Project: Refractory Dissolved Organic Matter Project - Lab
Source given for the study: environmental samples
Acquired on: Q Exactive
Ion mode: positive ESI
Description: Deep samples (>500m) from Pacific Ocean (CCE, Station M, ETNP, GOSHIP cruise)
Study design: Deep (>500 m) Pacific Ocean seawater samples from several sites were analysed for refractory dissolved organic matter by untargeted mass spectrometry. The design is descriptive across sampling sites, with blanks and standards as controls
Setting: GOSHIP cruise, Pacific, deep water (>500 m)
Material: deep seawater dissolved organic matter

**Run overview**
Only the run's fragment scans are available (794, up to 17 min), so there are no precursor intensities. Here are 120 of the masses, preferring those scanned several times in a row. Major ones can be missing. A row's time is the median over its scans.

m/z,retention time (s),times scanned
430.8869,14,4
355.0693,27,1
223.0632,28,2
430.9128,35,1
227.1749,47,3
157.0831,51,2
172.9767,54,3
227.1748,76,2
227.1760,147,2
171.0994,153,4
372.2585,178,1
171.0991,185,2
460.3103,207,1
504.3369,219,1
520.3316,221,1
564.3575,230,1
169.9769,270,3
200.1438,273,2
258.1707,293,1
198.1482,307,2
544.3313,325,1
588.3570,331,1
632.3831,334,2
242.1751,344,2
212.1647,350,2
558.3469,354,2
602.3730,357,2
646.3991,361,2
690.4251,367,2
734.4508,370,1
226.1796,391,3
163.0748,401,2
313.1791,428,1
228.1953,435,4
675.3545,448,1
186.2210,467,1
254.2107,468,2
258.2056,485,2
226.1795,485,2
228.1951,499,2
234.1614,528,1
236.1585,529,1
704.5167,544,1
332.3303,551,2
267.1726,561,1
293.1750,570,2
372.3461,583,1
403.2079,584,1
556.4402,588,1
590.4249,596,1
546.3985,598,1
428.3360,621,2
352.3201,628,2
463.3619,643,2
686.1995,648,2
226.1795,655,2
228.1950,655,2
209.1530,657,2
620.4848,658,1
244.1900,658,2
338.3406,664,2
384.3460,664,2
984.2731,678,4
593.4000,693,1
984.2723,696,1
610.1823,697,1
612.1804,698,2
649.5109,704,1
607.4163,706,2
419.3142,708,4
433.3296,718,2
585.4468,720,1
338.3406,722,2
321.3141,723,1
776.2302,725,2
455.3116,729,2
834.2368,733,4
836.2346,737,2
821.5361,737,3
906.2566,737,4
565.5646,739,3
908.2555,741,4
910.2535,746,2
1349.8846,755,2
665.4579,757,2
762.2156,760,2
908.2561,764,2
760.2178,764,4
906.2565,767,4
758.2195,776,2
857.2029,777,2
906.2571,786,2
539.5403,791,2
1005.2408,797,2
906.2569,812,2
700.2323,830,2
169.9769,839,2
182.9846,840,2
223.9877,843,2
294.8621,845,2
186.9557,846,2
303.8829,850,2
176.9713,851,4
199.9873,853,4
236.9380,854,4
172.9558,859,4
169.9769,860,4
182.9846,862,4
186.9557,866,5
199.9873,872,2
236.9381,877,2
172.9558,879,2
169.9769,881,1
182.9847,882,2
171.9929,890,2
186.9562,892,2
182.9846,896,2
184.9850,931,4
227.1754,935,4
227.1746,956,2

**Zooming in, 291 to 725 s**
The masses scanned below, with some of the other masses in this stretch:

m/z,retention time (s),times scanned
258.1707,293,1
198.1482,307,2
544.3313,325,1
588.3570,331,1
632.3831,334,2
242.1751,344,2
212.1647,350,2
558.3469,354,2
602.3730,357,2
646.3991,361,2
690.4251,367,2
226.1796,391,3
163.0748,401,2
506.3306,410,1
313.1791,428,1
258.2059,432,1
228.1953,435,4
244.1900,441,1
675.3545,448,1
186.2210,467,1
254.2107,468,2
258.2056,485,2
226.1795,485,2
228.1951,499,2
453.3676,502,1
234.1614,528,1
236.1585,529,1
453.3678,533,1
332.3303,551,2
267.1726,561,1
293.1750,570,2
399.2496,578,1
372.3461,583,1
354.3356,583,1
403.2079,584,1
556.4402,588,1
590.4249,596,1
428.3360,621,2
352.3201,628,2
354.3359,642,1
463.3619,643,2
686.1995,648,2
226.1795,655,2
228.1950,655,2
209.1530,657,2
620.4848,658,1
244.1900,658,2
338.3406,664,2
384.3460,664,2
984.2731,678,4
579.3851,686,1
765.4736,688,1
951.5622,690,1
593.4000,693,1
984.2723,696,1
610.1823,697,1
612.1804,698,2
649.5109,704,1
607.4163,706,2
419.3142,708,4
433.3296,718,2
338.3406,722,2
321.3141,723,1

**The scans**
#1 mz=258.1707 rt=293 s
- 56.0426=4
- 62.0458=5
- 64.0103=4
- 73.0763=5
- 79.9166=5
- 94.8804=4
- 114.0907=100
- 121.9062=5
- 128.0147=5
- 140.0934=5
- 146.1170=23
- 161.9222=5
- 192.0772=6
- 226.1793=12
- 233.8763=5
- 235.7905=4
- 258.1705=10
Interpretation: By mass alone: 146.1170 C7H16NO2+, 114.0907 C6H12NO+.

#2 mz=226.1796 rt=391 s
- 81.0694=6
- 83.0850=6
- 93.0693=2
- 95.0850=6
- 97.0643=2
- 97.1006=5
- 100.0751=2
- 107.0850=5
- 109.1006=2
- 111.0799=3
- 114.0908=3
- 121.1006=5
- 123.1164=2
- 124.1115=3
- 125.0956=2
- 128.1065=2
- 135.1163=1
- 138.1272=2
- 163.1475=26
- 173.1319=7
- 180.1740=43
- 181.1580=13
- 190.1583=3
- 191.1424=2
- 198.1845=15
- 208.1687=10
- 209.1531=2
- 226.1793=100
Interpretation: Ion formula C13H24NO2+; adduct and structure open. Confidence 1.00.
Peaks:
226.1793 = C13H24NO2+ precursor
209.1531 = C13H21O2+ (NH3 lost)
208.1687 = C13H22NO+ (H2O lost)
198.1845 = C12H24NO+ (CO lost)
191.1424 = C13H19O+ (H2O + NH3 lost)
190.1583 = C13H20N+ (2 H2O lost)
181.1580 = C12H21O+ (CH3NO lost)
180.1740 = C12H22N+ (CH2O2 lost)
173.1319 = C13H17+ (2 H2O + NH3 lost)
163.1475 = C12H19+ (CH5NO2 lost)
138.1272 = C9H16N+ (C4H8O2 lost)
128.1065 = C7H14NO+ (C6H10O lost)
125.0956 = C8H13O+
124.1115 = C8H14N+
121.1006 = C9H13+
114.0908 = C6H12NO+
111.0799 = C7H11O+
107.0850 = C8H11+
100.0751 = C5H10NO+
97.1006 = C7H13+
97.0643 = C6H9O+
95.0850 = C7H11+
83.0850 = C6H11+
81.0694 = C6H9+

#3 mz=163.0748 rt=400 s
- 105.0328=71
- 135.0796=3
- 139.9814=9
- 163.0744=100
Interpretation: Ion formula C10H11O2+; adduct and structure open. Confidence 1.00.
Peaks:
163.0744 = C10H11O2+ precursor
105.0328 = C7H5O+ (C3H6O lost)

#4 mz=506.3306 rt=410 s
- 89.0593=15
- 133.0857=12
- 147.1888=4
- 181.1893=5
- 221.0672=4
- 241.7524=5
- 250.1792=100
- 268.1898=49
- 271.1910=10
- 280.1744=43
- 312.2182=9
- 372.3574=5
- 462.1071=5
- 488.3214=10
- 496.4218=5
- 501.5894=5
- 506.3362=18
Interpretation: Formula candidates: C25H48NO9+ 0.84. If right, neutral C25H47NO9, [M+H]+. Assuming C25H48NO9+: peaks explained: 488.3214 C25H46NO8+, 280.1744 C12H26NO6+, 268.1898 C15H26NO3+, 250.1792 C15H24NO2+, 133.0857 C6H13O3+, 89.0593 C4H9O2+.

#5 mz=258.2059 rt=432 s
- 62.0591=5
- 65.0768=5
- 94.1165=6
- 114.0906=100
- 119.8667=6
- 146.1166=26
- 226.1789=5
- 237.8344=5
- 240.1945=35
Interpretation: C14H28NO3+; most likely C14H27NO3 as [M+H]+. No structure assigned. Confidence 0.96.
Peaks:
240.1945 = C14H26NO2+ (H2O lost)
226.1789 = C13H24NO2+ (CH4O lost)
146.1166 = C7H16NO2+
114.0906 = C6H12NO+
62.0591 = C2H8NO+
Ranked candidates for C14H27NO3 [M+H]+:
methyl 6-(heptanoylamino)hexanoate, CCCCCCC(=O)NCCCCCC(=O)OC: 35%
6-(octanoylamino)hexanoic acid, CCCCCCCC(=O)NCCCCCC(=O)O: 8%
not listed: 57%

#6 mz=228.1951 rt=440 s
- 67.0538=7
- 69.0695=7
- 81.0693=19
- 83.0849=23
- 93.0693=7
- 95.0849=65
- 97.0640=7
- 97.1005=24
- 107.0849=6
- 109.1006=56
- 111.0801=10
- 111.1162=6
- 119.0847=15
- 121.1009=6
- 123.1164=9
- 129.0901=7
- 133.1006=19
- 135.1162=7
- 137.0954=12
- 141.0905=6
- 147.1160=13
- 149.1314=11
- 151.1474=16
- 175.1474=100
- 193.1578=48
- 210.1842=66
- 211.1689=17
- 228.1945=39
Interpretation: Ion formula C13H26NO2+; adduct and structure open. Confidence 1.00. Class: Fatty Acyls.
Peaks:
228.1945 = C13H26NO2+ precursor
211.1689 = C13H23O2+ (NH3 lost)
210.1842 = C13H24NO+ (H2O lost)
193.1578 = C13H21O+ (H2O + NH3 lost)
175.1474 = C13H19+ (2 H2O + NH3 lost)
151.1474 = C11H19+ (C2H7NO2 lost)
149.1314 = C11H17+
147.1160 = C11H15+
141.0905 = C8H13O2+ (C5H13N lost)
135.1162 = C10H15+
133.1006 = C10H13+
129.0901 = C7H13O2+ (C6H13N lost)
123.1164 = C9H15+
121.1009 = C9H13+
119.0847 = C9H11+
111.1162 = C8H15+
111.0801 = C7H11O+
109.1006 = C8H13+
107.0849 = C8H11+
97.1005 = C7H13+
97.0640 = C6H9O+
95.0849 = C7H11+
93.0693 = C7H9+
83.0849 = C6H11+
81.0693 = C6H9+
69.0695 = C5H9+
67.0538 = C5H7+

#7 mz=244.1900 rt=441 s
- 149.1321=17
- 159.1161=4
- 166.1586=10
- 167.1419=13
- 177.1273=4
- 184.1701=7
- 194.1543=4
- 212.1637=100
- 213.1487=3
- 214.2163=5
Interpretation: C13H26NO3+; most likely C13H25NO3 as [M+H]+. No structure assigned. Confidence 0.97. Class: Fatty Acyls.
Peaks:
212.1637 = C12H22NO2+ (CH4O lost)
177.1273 = C12H17O+
167.1419 = C11H19O+ (C2H7NO2 lost)
166.1586 = C11H20N+ (C2H6O3 lost)
159.1161 = C12H15+
149.1321 = C11H17+

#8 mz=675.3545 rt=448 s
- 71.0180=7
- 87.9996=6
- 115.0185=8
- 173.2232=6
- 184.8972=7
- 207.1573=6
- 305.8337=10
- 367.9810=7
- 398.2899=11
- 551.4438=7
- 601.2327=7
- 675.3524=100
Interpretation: Ion formula C31H56NaO14+; adduct and structure open. This ion alone may not settle the call.

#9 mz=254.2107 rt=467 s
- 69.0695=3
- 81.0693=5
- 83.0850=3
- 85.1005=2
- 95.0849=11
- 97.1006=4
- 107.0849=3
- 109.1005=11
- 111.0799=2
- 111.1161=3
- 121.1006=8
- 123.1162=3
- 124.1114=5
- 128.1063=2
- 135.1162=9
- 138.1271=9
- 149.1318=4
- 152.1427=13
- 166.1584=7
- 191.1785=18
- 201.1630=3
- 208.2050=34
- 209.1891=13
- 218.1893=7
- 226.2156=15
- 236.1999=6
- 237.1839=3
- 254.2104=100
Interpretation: Ion formula C15H28NO2+; adduct and structure open. Confidence 0.99.
Peaks:
254.2104 = C15H28NO2+ precursor
237.1839 = C15H25O2+ (NH3 lost)
236.1999 = C15H26NO+ (H2O lost)
226.2156 = C14H28NO+ (CO lost)
218.1893 = C15H24N+ (2 H2O lost)
209.1891 = C14H25O+ (CH3NO lost)
208.2050 = C14H26N+ (CH2O2 lost)
201.1630 = C15H21+ (2 H2O + NH3 lost)
191.1785 = C14H23+ (CH5NO2 lost)
166.1584 = C11H20N+ (C4H8O2 lost)
152.1427 = C10H18N+
149.1318 = C11H17+
138.1271 = C9H16N+
135.1162 = C10H15+
128.1063 = C7H14NO+
124.1114 = C8H14N+
123.1162 = C9H15+
121.1006 = C9H13+
111.1161 = C8H15+
111.0799 = C7H11O+
109.1005 = C8H13+
107.0849 = C8H11+
97.1006 = C7H13+
95.0849 = C7H11+
85.1005 = C6H13+
83.0850 = C6H11+
81.0693 = C6H9+
69.0695 = C5H9+

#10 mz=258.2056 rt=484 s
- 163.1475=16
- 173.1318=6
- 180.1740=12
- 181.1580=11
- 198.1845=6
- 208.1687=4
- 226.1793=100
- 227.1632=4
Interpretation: C14H28NO3+; most likely C14H27NO3 as [M+H]+. No structure assigned. Confidence 0.98.
Peaks:
226.1793 = C13H24NO2+ (CH4O lost)
208.1687 = C13H22NO+
198.1845 = C12H24NO+ (C2H4O2 lost)
181.1580 = C12H21O+ (C2H7NO2 lost)
180.1740 = C12H22N+ (C2H6O3 lost)
173.1318 = C13H17+
163.1475 = C12H19+
Ranked candidates for C14H27NO3 [M+H]+:
COC(=O)CCCCCCCCCCCC(N)=O (in silico): 9%
14-amino-14-oxotetradecanoic acid, NC(=O)CCCCCCCCCCCCC(=O)O (in silico): 3%
not listed: 88%

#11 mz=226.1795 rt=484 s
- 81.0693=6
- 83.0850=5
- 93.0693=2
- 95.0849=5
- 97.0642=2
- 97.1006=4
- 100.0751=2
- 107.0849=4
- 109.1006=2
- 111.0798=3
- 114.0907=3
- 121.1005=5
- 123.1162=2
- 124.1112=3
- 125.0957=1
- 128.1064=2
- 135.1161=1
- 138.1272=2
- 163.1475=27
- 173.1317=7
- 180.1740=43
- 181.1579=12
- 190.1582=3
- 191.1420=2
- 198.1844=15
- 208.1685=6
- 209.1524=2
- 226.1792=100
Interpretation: Ion formula C13H24NO2+; adduct and structure open. Confidence 1.00.
Peaks:
226.1792 = C13H24NO2+ precursor
209.1524 = C13H21O2+ (NH3 lost)
208.1685 = C13H22NO+ (H2O lost)
198.1844 = C12H24NO+ (CO lost)
191.1420 = C13H19O+ (H2O + NH3 lost)
190.1582 = C13H20N+ (2 H2O lost)
181.1579 = C12H21O+ (CH3NO lost)
180.1740 = C12H22N+ (CH2O2 lost)
173.1317 = C13H17+ (2 H2O + NH3 lost)
163.1475 = C12H19+ (CH5NO2 lost)
138.1272 = C9H16N+ (C4H8O2 lost)
128.1064 = C7H14NO+ (C6H10O lost)
124.1112 = C8H14N+
121.1005 = C9H13+
114.0907 = C6H12NO+
111.0798 = C7H11O+
107.0849 = C8H11+
100.0751 = C5H10NO+
97.1006 = C7H13+
97.0642 = C6H9O+
95.0849 = C7H11+
83.0850 = C6H11+
81.0693 = C6H9+

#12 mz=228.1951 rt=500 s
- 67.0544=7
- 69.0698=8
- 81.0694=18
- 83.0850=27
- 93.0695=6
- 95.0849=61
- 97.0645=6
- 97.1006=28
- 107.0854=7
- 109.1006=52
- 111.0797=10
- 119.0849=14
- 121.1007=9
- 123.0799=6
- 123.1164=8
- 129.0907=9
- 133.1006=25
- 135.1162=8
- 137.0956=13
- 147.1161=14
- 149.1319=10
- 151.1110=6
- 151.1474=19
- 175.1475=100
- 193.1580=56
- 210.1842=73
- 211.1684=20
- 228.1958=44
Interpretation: Ion formula C13H26NO2+; adduct and structure open. Confidence 1.00. Class: Fatty Acyls.
Peaks:
228.1958 = C13H26NO2+ precursor
211.1684 = C13H23O2+ (NH3 lost)
210.1842 = C13H24NO+ (H2O lost)
193.1580 = C13H21O+ (H2O + NH3 lost)
175.1475 = C13H19+ (2 H2O + NH3 lost)
151.1474 = C11H19+ (C2H7NO2 lost)
151.1110 = C10H15O+
149.1319 = C11H17+
147.1161 = C11H15+
135.1162 = C10H15+
133.1006 = C10H13+
129.0907 = C7H13O2+ (C6H13N lost)
123.1164 = C9H15+
123.0799 = C8H11O+
121.1007 = C9H13+
119.0849 = C9H11+
111.0797 = C7H11O+
109.1006 = C8H13+
107.0854 = C8H11+
97.1006 = C7H13+
97.0645 = C6H9O+
95.0849 = C7H11+
93.0695 = C7H9+
83.0850 = C6H11+
81.0694 = C6H9+
69.0698 = C5H9+
67.0544 = C5H7+

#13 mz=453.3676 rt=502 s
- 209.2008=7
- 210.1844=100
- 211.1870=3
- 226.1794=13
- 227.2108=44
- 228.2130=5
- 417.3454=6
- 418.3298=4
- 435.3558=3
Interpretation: Best ion formula, uncertain: C26H49N2O4+. Confidence 0.85.
Peaks:
418.3298 = C26H44NO3+ (H2O + NH3 lost)
417.3454 = C26H45N2O2+ (2 H2O lost)
227.2108 = C13H27N2O+
226.1794 = C13H24NO2+
210.1844 = C13H24NO+
209.2008 = C13H25N2+

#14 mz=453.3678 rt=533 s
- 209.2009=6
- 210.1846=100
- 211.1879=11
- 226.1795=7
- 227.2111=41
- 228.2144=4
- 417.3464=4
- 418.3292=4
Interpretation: Best ion formula, uncertain: C26H49N2O4+. Confidence 0.85.
Peaks:
227.2111 = C13H27N2O+
226.1795 = C13H24NO2+
210.1846 = C13H24NO+
209.2009 = C13H25N2+

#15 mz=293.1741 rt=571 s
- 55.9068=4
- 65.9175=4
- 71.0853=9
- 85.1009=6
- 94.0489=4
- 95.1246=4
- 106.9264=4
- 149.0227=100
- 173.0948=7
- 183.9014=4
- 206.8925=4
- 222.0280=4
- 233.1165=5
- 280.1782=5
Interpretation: C17H25O4+; most likely C17H24O4 as [M+H]+. No structure assigned. Confidence 0.96.
Peaks:
233.1165 = C14H17O3+ (C3H8O lost)
173.0948 = C12H13O+
149.0227 = C8H5O3+
85.1009 = C6H13+
71.0853 = C5H11+
Ranked candidates for C17H24O4 [M+H]+:
monoisononyl phthalate, CC(C)CCCCCCOC(=O)c1ccccc1C(=O)O: 8%
1-O-butyl 2-O-pentyl benzene-1,2-dicarboxylate, CCCCCOC(=O)c1ccccc1C(=O)OCCCC: 6%
not listed: 86%

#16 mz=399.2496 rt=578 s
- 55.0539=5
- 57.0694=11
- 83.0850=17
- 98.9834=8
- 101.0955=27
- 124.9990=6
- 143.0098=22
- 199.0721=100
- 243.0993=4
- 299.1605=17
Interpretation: Neutral formula C18H39O7P ([M+H]+); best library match Tri(butoxyethyl)phosphate, SMILES CCCCOCCOP(=O)(OCCOCCCC)OCCOCCCC. (Organic acids and derivatives > Organic phosphoric acids and derivatives).
Peaks:
299.1605 = C12H28O6P+
199.0721 = C6H16O5P+
143.0098 = C2H8O5P+
124.9990 = C2H6O4P+
101.0955 = C6H13O+
98.9834 = H4O4P+
83.0850 = C6H11+
57.0694 = C4H9+

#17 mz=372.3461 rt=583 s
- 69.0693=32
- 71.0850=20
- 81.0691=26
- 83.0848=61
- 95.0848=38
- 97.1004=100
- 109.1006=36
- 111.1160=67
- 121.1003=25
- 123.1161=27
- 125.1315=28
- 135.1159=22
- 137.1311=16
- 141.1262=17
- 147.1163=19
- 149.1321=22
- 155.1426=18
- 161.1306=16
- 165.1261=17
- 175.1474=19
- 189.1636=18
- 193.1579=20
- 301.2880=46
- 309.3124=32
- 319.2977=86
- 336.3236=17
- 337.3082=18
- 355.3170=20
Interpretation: Ion formula C22H46NO3+; adduct and structure open. Confidence 1.00.
Peaks:
337.3082 = C22H41O2+ (H2O + NH3 lost)
336.3236 = C22H42NO+ (2 H2O lost)
319.2977 = C22H39O+ (2 H2O + NH3 lost)
301.2880 = C22H37+
193.1579 = C13H21O+
189.1636 = C14H21+
175.1474 = C13H19+
165.1261 = C11H17O+
155.1426 = C10H19O+
149.1321 = C11H17+
147.1163 = C11H15+
141.1262 = C9H17O+
137.1311 = C10H17+
135.1159 = C10H15+
125.1315 = C9H17+
123.1161 = C9H15+
121.1003 = C9H13+
111.1160 = C8H15+
109.1006 = C8H13+
97.1004 = C7H13+
95.0848 = C7H11+
83.0848 = C6H11+
81.0691 = C6H9+
71.0850 = C5H11+
69.0693 = C5H9+

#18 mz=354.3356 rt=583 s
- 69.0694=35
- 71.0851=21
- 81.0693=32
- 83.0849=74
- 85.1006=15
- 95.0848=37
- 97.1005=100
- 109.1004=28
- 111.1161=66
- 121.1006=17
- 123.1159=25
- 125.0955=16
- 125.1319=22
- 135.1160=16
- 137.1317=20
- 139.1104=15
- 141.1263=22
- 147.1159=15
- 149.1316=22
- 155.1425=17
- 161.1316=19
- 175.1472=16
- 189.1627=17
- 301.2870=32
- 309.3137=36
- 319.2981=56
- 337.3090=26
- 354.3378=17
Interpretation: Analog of FA 22:1 amide; mass difference +15.9949, +O. 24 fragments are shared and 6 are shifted. Likely C22H43NO2, observed as [M+H]+. The link is tentative.
Peaks:
354.3378 = C22H44NO2+ precursor
337.3090 = C22H41O2+ (NH3 lost)
319.2981 = C22H39O+ (H2O + NH3 lost)
149.1316 = C11H17+
141.1263 = C9H17O+
139.1104 = C9H15O+
137.1317 = C10H17+
135.1160 = C10H15+
125.1319 = C9H17+
125.0955 = C8H13O+
123.1159 = C9H15+
121.1006 = C9H13+
111.1161 = C8H15+
109.1004 = C8H13+
97.1005 = C7H13+
95.0848 = C7H11+
85.1006 = C6H13+
83.0849 = C6H11+
81.0693 = C6H9+
71.0851 = C5H11+
69.0694 = C5H9+

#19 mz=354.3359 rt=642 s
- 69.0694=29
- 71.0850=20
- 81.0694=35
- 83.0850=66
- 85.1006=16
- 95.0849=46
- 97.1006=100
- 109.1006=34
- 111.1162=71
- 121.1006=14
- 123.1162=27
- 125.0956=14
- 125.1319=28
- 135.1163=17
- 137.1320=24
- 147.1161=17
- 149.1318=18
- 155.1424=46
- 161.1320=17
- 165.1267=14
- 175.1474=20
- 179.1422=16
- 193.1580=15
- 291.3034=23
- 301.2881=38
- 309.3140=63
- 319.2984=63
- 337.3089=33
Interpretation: Ion formula C22H44NO2+; adduct and structure open. Confidence 0.96.
Peaks:
337.3089 = C22H41O2+ (NH3 lost)
319.2984 = C22H39O+ (H2O + NH3 lost)
309.3140 = C21H41O+ (CH3NO lost)
301.2881 = C22H37+ (2 H2O + NH3 lost)
291.3034 = C21H39+ (CH5NO2 lost)
193.1580 = C13H21O+
179.1422 = C12H19O+
175.1474 = C13H19+
165.1267 = C11H17O+
161.1320 = C12H17+
155.1424 = C10H19O+
149.1318 = C11H17+
147.1161 = C11H15+
137.1320 = C10H17+
135.1163 = C10H15+
125.1319 = C9H17+
125.0956 = C8H13O+
123.1162 = C9H15+
121.1006 = C9H13+
111.1162 = C8H15+
109.1006 = C8H13+
97.1006 = C7H13+
95.0849 = C7H11+
85.1006 = C6H13+
83.0850 = C6H11+
81.0694 = C6H9+
71.0850 = C5H11+
69.0694 = C5H9+

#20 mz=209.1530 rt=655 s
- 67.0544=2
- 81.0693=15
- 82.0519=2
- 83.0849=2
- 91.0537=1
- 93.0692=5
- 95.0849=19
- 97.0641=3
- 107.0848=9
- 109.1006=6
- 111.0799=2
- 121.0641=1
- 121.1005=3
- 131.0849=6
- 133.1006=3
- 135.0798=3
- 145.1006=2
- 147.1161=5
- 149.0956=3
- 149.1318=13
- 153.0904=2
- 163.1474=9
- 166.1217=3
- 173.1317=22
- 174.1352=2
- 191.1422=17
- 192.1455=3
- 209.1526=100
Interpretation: Ion formula C13H21O2+; adduct and structure open. Confidence 1.00.
Peaks:
209.1526 = C13H21O2+ precursor
191.1422 = C13H19O+ (H2O lost)
173.1317 = C13H17+ (2 H2O lost)
163.1474 = C12H19+ (CH2O2 lost)
153.0904 = C9H13O2+ (C4H8 lost)
149.1318 = C11H17+ (C2H4O2 lost)
149.0956 = C10H13O+ (C3H8O lost)
147.1161 = C11H15+ (C2H6O2 lost)
145.1006 = C11H13+
135.0798 = C9H11O+ (C4H10O lost)
133.1006 = C10H13+ (C3H8O2 lost)
131.0849 = C10H11+
121.1005 = C9H13+ (C4H8O2 lost)
121.0641 = C8H9O+ (C5H12O lost)
111.0799 = C7H11O+ (C6H10O lost)
109.1006 = C8H13+
107.0848 = C8H11+
97.0641 = C6H9O+
95.0849 = C7H11+
93.0692 = C7H9+
91.0537 = C7H7+
83.0849 = C6H11+
81.0693 = C6H9+
67.0544 = C5H7+

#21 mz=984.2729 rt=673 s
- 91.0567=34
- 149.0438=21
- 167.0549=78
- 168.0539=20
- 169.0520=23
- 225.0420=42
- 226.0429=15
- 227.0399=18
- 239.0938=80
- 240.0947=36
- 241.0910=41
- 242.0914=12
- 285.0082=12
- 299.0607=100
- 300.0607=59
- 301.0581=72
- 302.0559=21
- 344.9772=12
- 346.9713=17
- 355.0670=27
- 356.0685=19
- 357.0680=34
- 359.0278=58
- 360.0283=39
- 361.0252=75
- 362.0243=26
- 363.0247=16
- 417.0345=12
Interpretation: By mass alone: 149.0438 C5H9O5+.

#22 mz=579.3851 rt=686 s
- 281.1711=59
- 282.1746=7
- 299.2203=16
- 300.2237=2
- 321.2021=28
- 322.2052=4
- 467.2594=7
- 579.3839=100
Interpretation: C31H56NaO8+; most likely C31H56O8 as [M+Na]+. No structure assigned. Confidence 0.97.
Peaks:
579.3839 = C31H56NaO8+ precursor
467.2594 = C23H40NaO8+
321.2021 = C17H30NaO4+
299.2203 = C17H31O4+
281.1711 = C14H26NaO4+

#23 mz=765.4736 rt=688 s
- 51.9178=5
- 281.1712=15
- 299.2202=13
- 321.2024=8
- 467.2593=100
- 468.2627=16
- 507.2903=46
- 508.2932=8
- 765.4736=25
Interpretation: C40H70NaO12+; most likely C40H70O12 as [M+Na]+. No structure assigned. Confidence 0.90.
Peaks:
765.4736 = C40H70NaO12+ precursor
507.2903 = C26H44NaO8+
467.2593 = C23H40NaO8+
321.2024 = C17H30NaO4+
299.2202 = C17H31O4+
281.1712 = C14H26NaO4+

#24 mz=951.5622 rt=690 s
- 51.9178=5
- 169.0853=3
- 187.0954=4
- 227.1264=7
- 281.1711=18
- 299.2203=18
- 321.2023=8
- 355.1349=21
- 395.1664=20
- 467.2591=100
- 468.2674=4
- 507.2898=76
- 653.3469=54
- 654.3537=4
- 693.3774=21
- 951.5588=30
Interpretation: Best ion formula, uncertain: C49H84NaO16+. Confidence 0.53.
Peaks:
951.5588 = C49H84NaO16+ precursor
693.3774 = C35H58NaO12+
653.3469 = C32H54NaO12+
507.2898 = C26H44NaO8+
467.2591 = C23H40NaO8+
395.1664 = C18H28NaO8+
355.1349 = C15H24NaO8+
321.2023 = C17H30NaO4+
299.2203 = C17H31O4+
281.1711 = C14H26NaO4+
227.1264 = C12H19O4+

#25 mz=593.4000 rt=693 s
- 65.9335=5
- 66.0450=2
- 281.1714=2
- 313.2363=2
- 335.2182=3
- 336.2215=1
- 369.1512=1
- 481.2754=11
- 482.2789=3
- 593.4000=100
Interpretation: C32H58NaO8+; most likely C32H58O8 as [M+Na]+. No structure assigned. Confidence 0.95. Class: Fatty Acyls.
Peaks:
593.4000 = C32H58NaO8+ precursor
481.2754 = C24H42NaO8+
369.1512 = C16H26NaO8+
335.2182 = C18H32NaO4+
313.2363 = C18H33O4+
281.1714 = C14H26NaO4+

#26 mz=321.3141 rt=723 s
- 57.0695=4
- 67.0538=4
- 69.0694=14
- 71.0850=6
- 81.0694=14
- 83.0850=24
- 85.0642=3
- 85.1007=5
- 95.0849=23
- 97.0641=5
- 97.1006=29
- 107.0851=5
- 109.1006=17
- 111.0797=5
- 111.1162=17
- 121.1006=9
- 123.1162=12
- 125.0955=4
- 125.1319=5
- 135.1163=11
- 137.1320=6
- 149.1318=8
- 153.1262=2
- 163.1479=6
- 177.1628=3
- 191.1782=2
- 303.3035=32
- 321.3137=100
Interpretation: Ion formula C22H41O+; adduct and structure open. Confidence 1.00.
Peaks:
321.3137 = C22H41O+ precursor
303.3035 = C22H39+ (H2O lost)
191.1782 = C14H23+
177.1628 = C13H21+
163.1479 = C12H19+
153.1262 = C10H17O+
149.1318 = C11H17+
137.1320 = C10H17+
135.1163 = C10H15+
125.1319 = C9H17+
125.0955 = C8H13O+
123.1162 = C9H15+
121.1006 = C9H13+
111.1162 = C8H15+
111.0797 = C7H11O+
109.1006 = C8H13+
107.0851 = C8H11+
97.1006 = C7H13+
97.0641 = C6H9O+
95.0849 = C7H11+
85.1007 = C6H13+
85.0642 = C5H9O+
83.0850 = C6H11+
81.0694 = C6H9+
71.0850 = C5H11+
69.0694 = C5H9+
67.0538 = C5H7+
57.0695 = C4H9+

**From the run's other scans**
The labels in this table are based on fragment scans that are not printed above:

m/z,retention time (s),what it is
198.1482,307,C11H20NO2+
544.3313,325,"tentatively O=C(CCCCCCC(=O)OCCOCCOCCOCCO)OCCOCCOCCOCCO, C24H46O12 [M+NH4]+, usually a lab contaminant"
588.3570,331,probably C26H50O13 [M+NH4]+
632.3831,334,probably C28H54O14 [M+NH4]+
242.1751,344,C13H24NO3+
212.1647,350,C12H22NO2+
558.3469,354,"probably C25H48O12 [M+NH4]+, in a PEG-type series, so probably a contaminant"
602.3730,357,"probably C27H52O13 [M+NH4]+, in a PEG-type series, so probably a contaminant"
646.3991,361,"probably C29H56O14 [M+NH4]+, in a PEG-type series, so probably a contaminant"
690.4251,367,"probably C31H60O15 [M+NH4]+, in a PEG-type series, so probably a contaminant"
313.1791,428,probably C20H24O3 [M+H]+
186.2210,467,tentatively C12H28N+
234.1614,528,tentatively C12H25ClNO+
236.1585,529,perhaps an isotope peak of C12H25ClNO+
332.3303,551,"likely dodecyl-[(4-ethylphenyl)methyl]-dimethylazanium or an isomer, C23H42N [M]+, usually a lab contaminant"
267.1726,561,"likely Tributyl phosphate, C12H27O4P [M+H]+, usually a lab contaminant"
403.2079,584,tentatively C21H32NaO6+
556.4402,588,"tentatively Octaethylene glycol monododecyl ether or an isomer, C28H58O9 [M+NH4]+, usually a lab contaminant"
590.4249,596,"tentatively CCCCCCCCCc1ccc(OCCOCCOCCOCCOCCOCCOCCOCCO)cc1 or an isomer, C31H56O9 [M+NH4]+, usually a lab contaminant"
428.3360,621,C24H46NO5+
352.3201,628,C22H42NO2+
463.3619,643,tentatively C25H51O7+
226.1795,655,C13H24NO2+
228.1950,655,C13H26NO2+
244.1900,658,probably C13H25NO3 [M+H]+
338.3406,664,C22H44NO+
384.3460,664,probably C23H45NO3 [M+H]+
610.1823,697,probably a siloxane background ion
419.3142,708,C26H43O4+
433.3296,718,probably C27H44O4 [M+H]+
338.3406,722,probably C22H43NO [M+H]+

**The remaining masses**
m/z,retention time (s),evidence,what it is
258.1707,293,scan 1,unassigned
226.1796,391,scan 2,C13H24NO2+
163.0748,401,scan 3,C10H11O2+
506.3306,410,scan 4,unassigned
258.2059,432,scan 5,probably C14H27NO3 [M+H]+
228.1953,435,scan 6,C13H26NO2+
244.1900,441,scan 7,probably C13H25NO3 [M+H]+
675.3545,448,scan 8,probably C31H56NaO14+
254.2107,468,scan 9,C15H28NO2+
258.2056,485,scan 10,probably C14H27NO3 [M+H]+
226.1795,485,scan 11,C13H24NO2+
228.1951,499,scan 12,C13H26NO2+
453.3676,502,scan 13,tentatively C26H49N2O4+
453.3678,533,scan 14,tentatively C26H49N2O4+
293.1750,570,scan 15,probably C17H24O4 [M+H]+
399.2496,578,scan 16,"putatively Tri(butoxyethyl)phosphate, C18H39O7P [M+H]+, usually a lab contaminant"
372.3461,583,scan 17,C22H46NO3+
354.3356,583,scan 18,probably C22H43NO2 [M+H]+
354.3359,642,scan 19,C22H44NO2+
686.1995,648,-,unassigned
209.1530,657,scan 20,C13H21O2+
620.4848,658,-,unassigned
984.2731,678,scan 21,unassigned
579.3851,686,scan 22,probably C31H56O8 [M+Na]+
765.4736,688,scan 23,probably C40H70O12 [M+Na]+
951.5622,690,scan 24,tentatively C49H84NaO16+
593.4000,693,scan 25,probably C32H58O8 [M+Na]+
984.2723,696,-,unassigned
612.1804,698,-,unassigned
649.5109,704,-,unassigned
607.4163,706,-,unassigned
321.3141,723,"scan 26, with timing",probably [M+H-NH3]+ of the molecule that gives 338.3406 (C22H43NO)

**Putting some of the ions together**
- At 722 s, 2 masses probably come from one molecule, C22H43NO: 338.3406 [M+H]+ and 321.3141 [M+H-NH3]+.